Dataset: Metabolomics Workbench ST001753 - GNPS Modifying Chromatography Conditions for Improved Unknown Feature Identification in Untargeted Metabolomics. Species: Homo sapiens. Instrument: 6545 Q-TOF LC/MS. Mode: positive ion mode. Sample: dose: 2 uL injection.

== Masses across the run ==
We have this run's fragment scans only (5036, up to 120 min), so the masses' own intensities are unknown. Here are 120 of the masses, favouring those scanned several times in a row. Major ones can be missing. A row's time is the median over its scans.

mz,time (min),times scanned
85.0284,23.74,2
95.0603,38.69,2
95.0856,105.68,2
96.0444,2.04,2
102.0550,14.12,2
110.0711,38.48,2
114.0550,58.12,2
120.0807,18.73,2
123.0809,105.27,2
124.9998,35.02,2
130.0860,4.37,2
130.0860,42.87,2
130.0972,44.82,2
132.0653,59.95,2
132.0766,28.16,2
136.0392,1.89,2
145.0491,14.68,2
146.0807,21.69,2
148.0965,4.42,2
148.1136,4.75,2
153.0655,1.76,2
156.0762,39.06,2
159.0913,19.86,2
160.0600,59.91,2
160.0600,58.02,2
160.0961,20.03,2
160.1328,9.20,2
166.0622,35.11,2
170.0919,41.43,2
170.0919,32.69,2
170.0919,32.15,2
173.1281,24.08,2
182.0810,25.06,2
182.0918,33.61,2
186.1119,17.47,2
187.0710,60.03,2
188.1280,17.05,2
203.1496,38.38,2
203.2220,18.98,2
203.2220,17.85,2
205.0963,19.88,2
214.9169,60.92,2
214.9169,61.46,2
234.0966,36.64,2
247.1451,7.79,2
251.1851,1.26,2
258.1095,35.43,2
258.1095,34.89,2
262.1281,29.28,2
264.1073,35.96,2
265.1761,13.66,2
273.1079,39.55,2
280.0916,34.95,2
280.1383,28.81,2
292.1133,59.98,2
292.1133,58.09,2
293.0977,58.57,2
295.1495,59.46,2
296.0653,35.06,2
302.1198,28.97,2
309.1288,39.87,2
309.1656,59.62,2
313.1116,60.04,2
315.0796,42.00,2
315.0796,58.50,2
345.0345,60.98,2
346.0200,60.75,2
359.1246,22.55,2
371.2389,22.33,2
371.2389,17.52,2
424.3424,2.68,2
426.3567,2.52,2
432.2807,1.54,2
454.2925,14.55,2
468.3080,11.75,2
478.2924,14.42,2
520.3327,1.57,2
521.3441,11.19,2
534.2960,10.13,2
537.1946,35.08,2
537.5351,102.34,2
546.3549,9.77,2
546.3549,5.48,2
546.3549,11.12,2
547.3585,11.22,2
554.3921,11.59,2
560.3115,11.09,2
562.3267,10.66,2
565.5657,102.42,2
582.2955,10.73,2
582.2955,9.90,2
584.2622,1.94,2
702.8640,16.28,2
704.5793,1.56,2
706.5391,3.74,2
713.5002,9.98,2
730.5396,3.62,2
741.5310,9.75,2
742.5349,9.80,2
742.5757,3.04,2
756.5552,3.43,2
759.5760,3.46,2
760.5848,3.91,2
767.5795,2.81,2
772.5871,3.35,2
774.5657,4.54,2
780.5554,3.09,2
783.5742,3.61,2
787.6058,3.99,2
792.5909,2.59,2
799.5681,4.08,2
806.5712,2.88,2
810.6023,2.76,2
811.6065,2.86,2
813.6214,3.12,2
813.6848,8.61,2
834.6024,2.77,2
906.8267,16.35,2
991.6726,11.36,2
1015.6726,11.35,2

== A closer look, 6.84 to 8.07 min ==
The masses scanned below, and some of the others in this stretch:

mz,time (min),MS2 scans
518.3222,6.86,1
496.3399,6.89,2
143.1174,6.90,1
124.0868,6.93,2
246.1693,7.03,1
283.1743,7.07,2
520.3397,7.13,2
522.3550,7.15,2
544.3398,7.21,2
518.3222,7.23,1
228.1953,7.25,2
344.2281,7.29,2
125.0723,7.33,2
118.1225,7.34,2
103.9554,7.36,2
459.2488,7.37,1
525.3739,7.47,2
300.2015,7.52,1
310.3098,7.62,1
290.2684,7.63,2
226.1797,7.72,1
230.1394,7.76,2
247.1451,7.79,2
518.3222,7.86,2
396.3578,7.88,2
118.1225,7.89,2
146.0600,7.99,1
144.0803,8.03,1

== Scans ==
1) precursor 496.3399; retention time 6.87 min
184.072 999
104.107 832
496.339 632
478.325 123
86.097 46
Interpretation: Lipid: LPC 16:0 (C24H50NO7P, [M+H]+).
Peak formulas, by exact mass:
- 496.339 C24H51NO7P+ (precursor)
- 478.325 C24H49NO6P+
- 184.072 C5H15NO4P+
- 104.107 C5H14NO+
- 86.097 C5H12N+

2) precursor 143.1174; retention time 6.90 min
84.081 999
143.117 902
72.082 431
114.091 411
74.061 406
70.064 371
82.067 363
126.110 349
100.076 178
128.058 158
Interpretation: Ion C7H15N2O+, likely [M+H]+ of C7H14N2O; structure open.
Peak formulas, by exact mass:
- 143.117 C7H15N2O+ (precursor)
- 114.091 C6H12NO+
- 100.076 C5H10NO+
- 84.081 C5H10N+
- 74.061 C3H8NO+

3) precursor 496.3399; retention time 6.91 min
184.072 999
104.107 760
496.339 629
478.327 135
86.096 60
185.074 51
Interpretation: lysophosphatidylcholine; LPC 16:0; C24H50NO7P; [M+H]+. The spectrum gives chain length, not branching or attachment site.
Peak formulas, by exact mass:
- 496.339 C24H51NO7P+ (precursor)
- 478.327 C24H49NO6P+
- 184.072 C5H15NO4P+
- 104.107 C5H14NO+
- 86.096 C5H12N+

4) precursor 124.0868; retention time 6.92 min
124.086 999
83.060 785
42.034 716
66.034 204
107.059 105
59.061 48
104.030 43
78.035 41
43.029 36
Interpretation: Composition C6H10N3+; not identified further.
Peak formulas, by exact mass:
- 124.086 C6H10N3+ (precursor)
- 107.059 C6H7N2+
- 83.060 C4H7N2+
- 66.034 C4H4N+
- 59.061 C2H7N2+
- 42.034 C2H4N+

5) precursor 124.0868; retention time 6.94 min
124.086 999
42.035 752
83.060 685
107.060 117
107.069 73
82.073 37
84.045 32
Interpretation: Composition C6H10N3+; not identified further.
Peak formulas, by exact mass:
- 124.086 C6H10N3+ (precursor)
- 107.060 C6H7N2+
- 83.060 C4H7N2+
- 42.035 C2H4N+

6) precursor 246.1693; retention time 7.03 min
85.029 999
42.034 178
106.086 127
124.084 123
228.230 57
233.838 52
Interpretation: Composition C12H24NO4+; not identified further.
Peak formulas, by exact mass:
- 106.086 C4H12NO2+
- 85.029 C4H5O2+
- 42.034 C2H4N+

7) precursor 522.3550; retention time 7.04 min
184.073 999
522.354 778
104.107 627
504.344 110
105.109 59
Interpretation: Lipid: LPC 18:1 (C26H52NO7P, [M+H]+). The chain is known only by its carbons and double bonds.
Peak formulas, by exact mass:
- 522.354 C26H53NO7P+ (precursor)
- 504.344 C26H51NO6P+
- 184.073 C5H15NO4P+
- 104.107 C5H14NO+

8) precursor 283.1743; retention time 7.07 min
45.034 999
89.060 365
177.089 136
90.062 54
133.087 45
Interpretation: Hexaethylene glycol, OCCOCCOCCOCCOCCOCCO or a close isomer (C12H26O7, [M+H]+).
Peak formulas, by exact mass:
- 89.060 C4H9O2+
- 45.034 C2H5O+
Structure candidates for C12H26O7 [M+H]+, most likely first:
- Hexaethylene glycol, OCCOCCOCCOCCOCCOCCO 0.47
- not listed 0.53

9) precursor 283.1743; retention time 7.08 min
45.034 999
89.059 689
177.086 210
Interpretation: Hexaethylene glycol, OCCOCCOCCOCCOCCOCCO or a close isomer (C12H26O7, [M+H]+). Likely class: Organooxygen compounds.
Peak formulas, by exact mass:
- 89.059 C4H9O2+
- 45.034 C2H5O+
Structure candidates for C12H26O7 [M+H]+, most likely first:
- Hexaethylene glycol, OCCOCCOCCOCCOCCOCCO 0.48
- not listed 0.52

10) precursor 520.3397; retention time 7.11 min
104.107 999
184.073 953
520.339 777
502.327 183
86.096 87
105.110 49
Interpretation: Lipid: LPC 18:2 (C26H50NO7P, [M+H]+).
Peak formulas, by exact mass:
- 520.339 C26H51NO7P+ (precursor)
- 502.327 C26H49NO6P+
- 184.073 C5H15NO4P+
- 104.107 C5H14NO+
- 86.096 C5H12N+

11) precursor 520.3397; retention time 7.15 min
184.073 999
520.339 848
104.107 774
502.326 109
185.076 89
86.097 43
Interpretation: lysophosphatidylcholine; LPC 18:2; C26H50NO7P; [M+H]+.
Peak formulas, by exact mass:
- 520.339 C26H51NO7P+ (precursor)
- 502.326 C26H49NO6P+
- 184.073 C5H15NO4P+
- 104.107 C5H14NO+
- 86.097 C5H12N+

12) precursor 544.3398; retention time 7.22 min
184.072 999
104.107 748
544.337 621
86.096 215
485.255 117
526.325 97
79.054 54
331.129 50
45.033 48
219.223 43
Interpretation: Fragments are those of a lysophosphatidylcholine. Mass fits LPC 20:4, C28H50NO7P, as [M+H]+.
Peak formulas, by exact mass:
- 544.337 C28H51NO7P+ (precursor)
- 331.129 C15H24O6P+
- 104.107 C5H14NO+
- 86.096 C5H12N+
- 79.054 C6H7+
- 45.033 C2H5O+

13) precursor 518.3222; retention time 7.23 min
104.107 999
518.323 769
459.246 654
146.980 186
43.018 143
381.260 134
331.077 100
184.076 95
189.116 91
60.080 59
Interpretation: A weak lead: LPC 16:0, C24H50NO7P, [M+Na]+.
Peak formulas, by exact mass:
- 518.323 C24H50NNaO7P+ (precursor)
- 459.246 C21H41NaO7P+
- 184.076 C12H10NO+
- 104.107 C5H14NO+
- 60.080 C3H10N+
- 43.018 C2H3O+

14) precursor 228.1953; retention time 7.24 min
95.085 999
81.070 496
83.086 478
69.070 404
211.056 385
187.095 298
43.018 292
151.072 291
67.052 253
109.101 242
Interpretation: Composition C13H26NO2+; not identified further. A better scan would help confirm this.
Peak formulas, by exact mass:
- 109.101 C8H13+
- 95.085 C7H11+
- 83.086 C6H11+
- 81.070 C6H9+
- 69.070 C5H9+
- 43.018 C2H3O+

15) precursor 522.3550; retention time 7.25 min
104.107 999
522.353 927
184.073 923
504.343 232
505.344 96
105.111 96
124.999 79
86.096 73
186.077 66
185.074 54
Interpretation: Level 3: LPC 18:1 | C26H52NO7P | [M+H]+.
Peak formulas, by exact mass:
- 522.353 C26H53NO7P+ (precursor)
- 504.343 C26H51NO6P+
- 184.073 C5H15NO4P+
- 124.999 C2H6O4P+
- 104.107 C5H14NO+
- 86.096 C5H12N+

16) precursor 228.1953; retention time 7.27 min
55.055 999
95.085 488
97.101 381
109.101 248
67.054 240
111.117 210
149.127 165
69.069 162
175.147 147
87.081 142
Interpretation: Composition C13H26NO2+; not identified further.
Peak formulas, by exact mass:
- 175.147 C13H19+
- 111.117 C8H15+
- 109.101 C8H13+
- 97.101 C7H13+
- 95.085 C7H11+
- 87.081 C5H11O+
- 69.069 C5H9+
- 67.054 C5H7+
- 55.055 C4H7+

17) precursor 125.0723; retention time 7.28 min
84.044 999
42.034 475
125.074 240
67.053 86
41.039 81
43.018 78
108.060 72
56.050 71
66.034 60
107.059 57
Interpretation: Composition C6H9N2O+; not identified further.
Peak formulas, by exact mass:
- 84.044 C4H6NO+
- 67.053 C5H7+
- 66.034 C4H4N+
- 56.050 C3H6N+
- 43.018 C2H3O+
- 42.034 C2H4N+
- 41.039 C3H5+

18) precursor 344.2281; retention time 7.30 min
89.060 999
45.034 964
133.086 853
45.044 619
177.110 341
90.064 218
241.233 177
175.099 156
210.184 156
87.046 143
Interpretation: Fragments with one fitting formula: 133.086 C6H13O3+, 89.060 C4H9O2+, 45.034 C2H5O+. Often a marker: 133.086 (polyethylene glycol unit), 89.060 (polyethylene glycol unit); isomers are possible. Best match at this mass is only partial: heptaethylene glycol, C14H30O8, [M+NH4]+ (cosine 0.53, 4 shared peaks).

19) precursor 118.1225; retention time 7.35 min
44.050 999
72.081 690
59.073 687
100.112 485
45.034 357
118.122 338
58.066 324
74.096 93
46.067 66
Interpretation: Neutral formula C6H15NO ([M+H]+); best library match N,N-Diethylethanolamine, SMILES CCN(CC)CCO.
Peak formulas, by exact mass:
- 118.122 C6H16NO+ (precursor)
- 100.112 C6H14N+
- 74.096 C4H12N+
- 72.081 C4H10N+
- 58.066 C3H8N+
- 44.050 C2H6N+

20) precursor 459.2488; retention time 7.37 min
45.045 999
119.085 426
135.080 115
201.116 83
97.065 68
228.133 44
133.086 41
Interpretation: Fragments with one fitting formula: 135.080 C9H11O+, 119.085 C9H11+.

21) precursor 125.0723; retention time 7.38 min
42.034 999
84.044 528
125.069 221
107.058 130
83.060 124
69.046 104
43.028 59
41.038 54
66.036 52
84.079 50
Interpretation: Composition C6H9N2O+; not identified further.
Peak formulas, by exact mass:
- 84.044 C4H6NO+
- 83.060 C4H7N2+
- 42.034 C2H4N+
- 41.038 C3H5+

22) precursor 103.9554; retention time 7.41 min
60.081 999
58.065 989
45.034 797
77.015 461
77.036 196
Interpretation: Unassigned.

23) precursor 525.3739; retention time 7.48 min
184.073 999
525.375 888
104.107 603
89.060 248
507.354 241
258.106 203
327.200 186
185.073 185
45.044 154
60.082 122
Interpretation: Composition C26H55NO7P+; not identified further. Likely class: Glycerophospholipids. The selected precursor is its M+1 isotope peak.

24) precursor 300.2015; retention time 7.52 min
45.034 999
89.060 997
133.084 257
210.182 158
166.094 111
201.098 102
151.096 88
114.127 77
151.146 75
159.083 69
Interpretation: [M+NH4]+ of C12H26O7, probably Hexaethylene glycol, OCCOCCOCCOCCOCCOCCO.
Peak formulas, by exact mass:
- 151.096 C6H15O4+ (piece *OCCOCCOCCO)
- 89.060 C4H9O2+ (piece *CCOCCO)
- 45.034 C2H5O+
Structure candidates for C12H26O7 [M+NH4]+, most likely first:
- Hexaethylene glycol, OCCOCCOCCOCCOCCOCCO 0.88
- not listed 0.12

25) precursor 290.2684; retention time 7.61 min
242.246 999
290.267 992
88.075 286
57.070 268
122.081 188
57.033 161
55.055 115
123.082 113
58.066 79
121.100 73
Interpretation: Tentatively N,N-bis(2-hydroxyethyl)dodecan-1-amine oxide, CCCCCCCCCCCC[N+]([O-])(CCO)CCO or a related isomer (C16H35NO3, [M+H]+).
Peak formulas, by exact mass:
- 290.267 C16H36NO3+ (precursor)
- 242.246 C15H32NO+
- 122.081 C4H12NO3+
- 88.075 C4H10NO+
- 57.070 C4H9+
- 57.033 C3H5O+
- 55.055 C4H7+

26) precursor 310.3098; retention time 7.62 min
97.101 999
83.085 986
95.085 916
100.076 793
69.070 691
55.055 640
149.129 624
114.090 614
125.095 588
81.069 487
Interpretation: Tentative composition C20H40NO+.
Peak formulas, by exact mass:
- 125.095 C8H13O+
- 100.076 C5H10NO+
- 97.101 C7H13+
- 95.085 C7H11+
- 83.085 C6H11+
- 81.069 C6H9+
- 69.070 C5H9+
- 55.055 C4H7+

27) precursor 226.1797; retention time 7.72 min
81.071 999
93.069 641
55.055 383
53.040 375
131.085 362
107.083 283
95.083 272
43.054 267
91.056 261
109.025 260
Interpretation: Composition C13H24NO2+; not identified further. A better scan would help confirm this.

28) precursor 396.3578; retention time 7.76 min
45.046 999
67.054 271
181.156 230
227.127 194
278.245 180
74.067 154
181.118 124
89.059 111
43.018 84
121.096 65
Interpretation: Fragments with one fitting formula: 89.059 C4H9O2+, 67.054 C5H7+, 43.018 C2H3O+. Ranked ion formulas (unconfirmed): C23H46N3O2+ 0.22.

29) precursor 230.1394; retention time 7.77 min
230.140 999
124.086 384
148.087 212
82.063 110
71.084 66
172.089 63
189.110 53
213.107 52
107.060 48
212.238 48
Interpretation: Tentative composition C12H16N5+. This spectrum alone may not be enough to confirm it.
Peak formulas, by exact mass:
- 230.140 C12H16N5+ (precursor)
- 148.087 C8H10N3+
- 124.086 C6H10N3+
- 107.060 C6H7N2+

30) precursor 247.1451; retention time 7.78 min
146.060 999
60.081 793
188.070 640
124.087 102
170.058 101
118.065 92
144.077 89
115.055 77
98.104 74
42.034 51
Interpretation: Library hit: Hypaphorine; C14H18N2O2; [M+H]+; C[N+](C)(C)C(Cc1c[nH]c2ccccc12)C(=O)[O-]. Class: Organic acids and derivatives / Carboxylic acids and derivatives.
Peak formulas, by exact mass:
- 188.070 C11H10NO2+
- 146.060 C9H8NO+
- 118.065 C8H8N+ (piece *c1c[nH]c2ccccc12)
- 60.081 C3H10N+ protonated trimethylamine

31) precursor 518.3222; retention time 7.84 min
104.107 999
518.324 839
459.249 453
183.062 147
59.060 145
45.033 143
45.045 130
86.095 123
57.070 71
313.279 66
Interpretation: [M+Na]+ of C24H50NO7P. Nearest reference: LPC 16:0; the fit is partial.
Peak formulas, by exact mass:
- 518.324 C24H50NNaO7P+ (precursor)
- 459.249 C21H41NaO7P+
- 104.107 C5H14NO+
- 57.070 C4H9+

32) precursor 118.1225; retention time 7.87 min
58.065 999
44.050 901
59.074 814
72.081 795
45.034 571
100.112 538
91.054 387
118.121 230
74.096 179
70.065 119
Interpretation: [M+H]+ of C6H15NO, probably N,N-Diethylethanolamine, CCN(CC)CCO. Likely class: Organonitrogen compounds.
Peak formulas, by exact mass:
- 118.121 C6H16NO+ (precursor)
- 100.112 C6H14N+
- 74.096 C4H12N+
- 72.081 C4H10N+
- 70.065 C4H8N+
- 58.065 C3H8N+
- 45.034 C2H5O+
- 44.050 C2H6N+
Structure candidates for C6H15NO [M+H]+, most likely first:
- N,N-Diethylethanolamine, CCN(CC)CCO 0.79
- not listed 0.21

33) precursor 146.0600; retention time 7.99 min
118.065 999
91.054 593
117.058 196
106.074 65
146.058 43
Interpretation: Composition C9H8NO+; not identified further.
Peak formulas, by exact mass:
- 146.058 C9H8NO+ (precursor)
- 118.065 C8H8N+
- 117.058 C8H7N+•
- 91.054 C7H7+

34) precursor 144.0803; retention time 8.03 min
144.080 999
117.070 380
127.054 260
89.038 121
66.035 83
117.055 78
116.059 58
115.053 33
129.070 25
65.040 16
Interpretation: Composition C10H10N+; not identified further.
Peak formulas, by exact mass:
- 144.080 C10H10N+ (precursor)
- 127.054 C10H7+
- 117.070 C9H9+
- 115.053 C9H7+
- 89.038 C7H5+

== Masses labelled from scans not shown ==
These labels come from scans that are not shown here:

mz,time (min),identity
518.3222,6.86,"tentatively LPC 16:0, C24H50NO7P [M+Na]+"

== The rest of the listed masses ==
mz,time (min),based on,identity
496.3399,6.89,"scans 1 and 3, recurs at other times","LPC 16:0, C24H50NO7P [M+H]+ (perhaps background, or a peak's tail)"
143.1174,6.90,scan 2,probably C7H14N2O [M+H]+
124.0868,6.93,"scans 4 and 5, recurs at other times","C6H10N3+ (perhaps background, or a peak's tail)"
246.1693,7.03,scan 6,C12H24NO4+
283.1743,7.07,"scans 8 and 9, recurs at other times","Hexaethylene glycol or an isomer, C12H26O7 [M+H]+, usually a lab contaminant (perhaps background, or a peak's tail)"
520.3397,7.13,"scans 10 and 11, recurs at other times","LPC 18:2, C26H50NO7P [M+H]+ (perhaps background, or a peak's tail)"
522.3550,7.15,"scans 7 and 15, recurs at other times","LPC 18:1, C26H52NO7P [M+H]+ (perhaps background, or a peak's tail)"
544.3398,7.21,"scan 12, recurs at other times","LPC 20:4, C28H50NO7P [M+H]+ (perhaps background, or a peak's tail)"
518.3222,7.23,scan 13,"tentatively LPC 16:0, C24H50NO7P [M+Na]+"
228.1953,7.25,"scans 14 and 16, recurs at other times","probably C13H26NO2+ (perhaps background, or a peak's tail)"
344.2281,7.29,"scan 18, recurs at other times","unlabelled (perhaps background, or a peak's tail)"
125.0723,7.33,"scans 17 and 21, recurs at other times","C6H9N2O+ (perhaps background, or a peak's tail)"
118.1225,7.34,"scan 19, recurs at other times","putatively N,N-Diethylethanolamine, C6H15NO [M+H]+, usually a lab contaminant (perhaps background, or a peak's tail)"
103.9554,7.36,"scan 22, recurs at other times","unlabelled (perhaps background, or a peak's tail)"
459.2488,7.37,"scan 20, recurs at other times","unlabelled (perhaps background, or a peak's tail)"
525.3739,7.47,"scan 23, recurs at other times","perhaps an isotope peak of C26H55NO7P+ (perhaps background, or a peak's tail)"
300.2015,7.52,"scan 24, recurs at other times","likely Hexaethylene glycol, C12H26O7 [M+NH4]+, usually a lab contaminant (perhaps background, or a peak's tail)"
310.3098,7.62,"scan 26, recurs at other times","tentatively C20H40NO+ (perhaps background, or a peak's tail)"
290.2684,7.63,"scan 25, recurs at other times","tentatively N,N-bis(2-hydroxyethyl)dodecan-1-amine oxide or an isomer, C16H35NO3 [M+H]+, usually a lab contaminant (perhaps background, or a peak's tail)"
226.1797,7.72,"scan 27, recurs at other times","probably C13H24NO2+ (perhaps background, or a peak's tail)"
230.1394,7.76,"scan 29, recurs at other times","tentatively C12H16N5+ (perhaps background, or a peak's tail)"
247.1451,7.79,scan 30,"putatively Hypaphorine, C14H18N2O2 [M+H]+"
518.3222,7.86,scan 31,"tentatively LPC 16:0 or an isomer, C24H50NO7P [M+Na]+"
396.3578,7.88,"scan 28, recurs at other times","unlabelled (perhaps background, or a peak's tail)"
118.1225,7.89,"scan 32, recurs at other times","likely N,N-Diethylethanolamine, C6H15NO [M+H]+, usually a lab contaminant (perhaps background, or a peak's tail)"
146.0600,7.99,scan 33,C9H8NO+
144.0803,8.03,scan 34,C10H10N+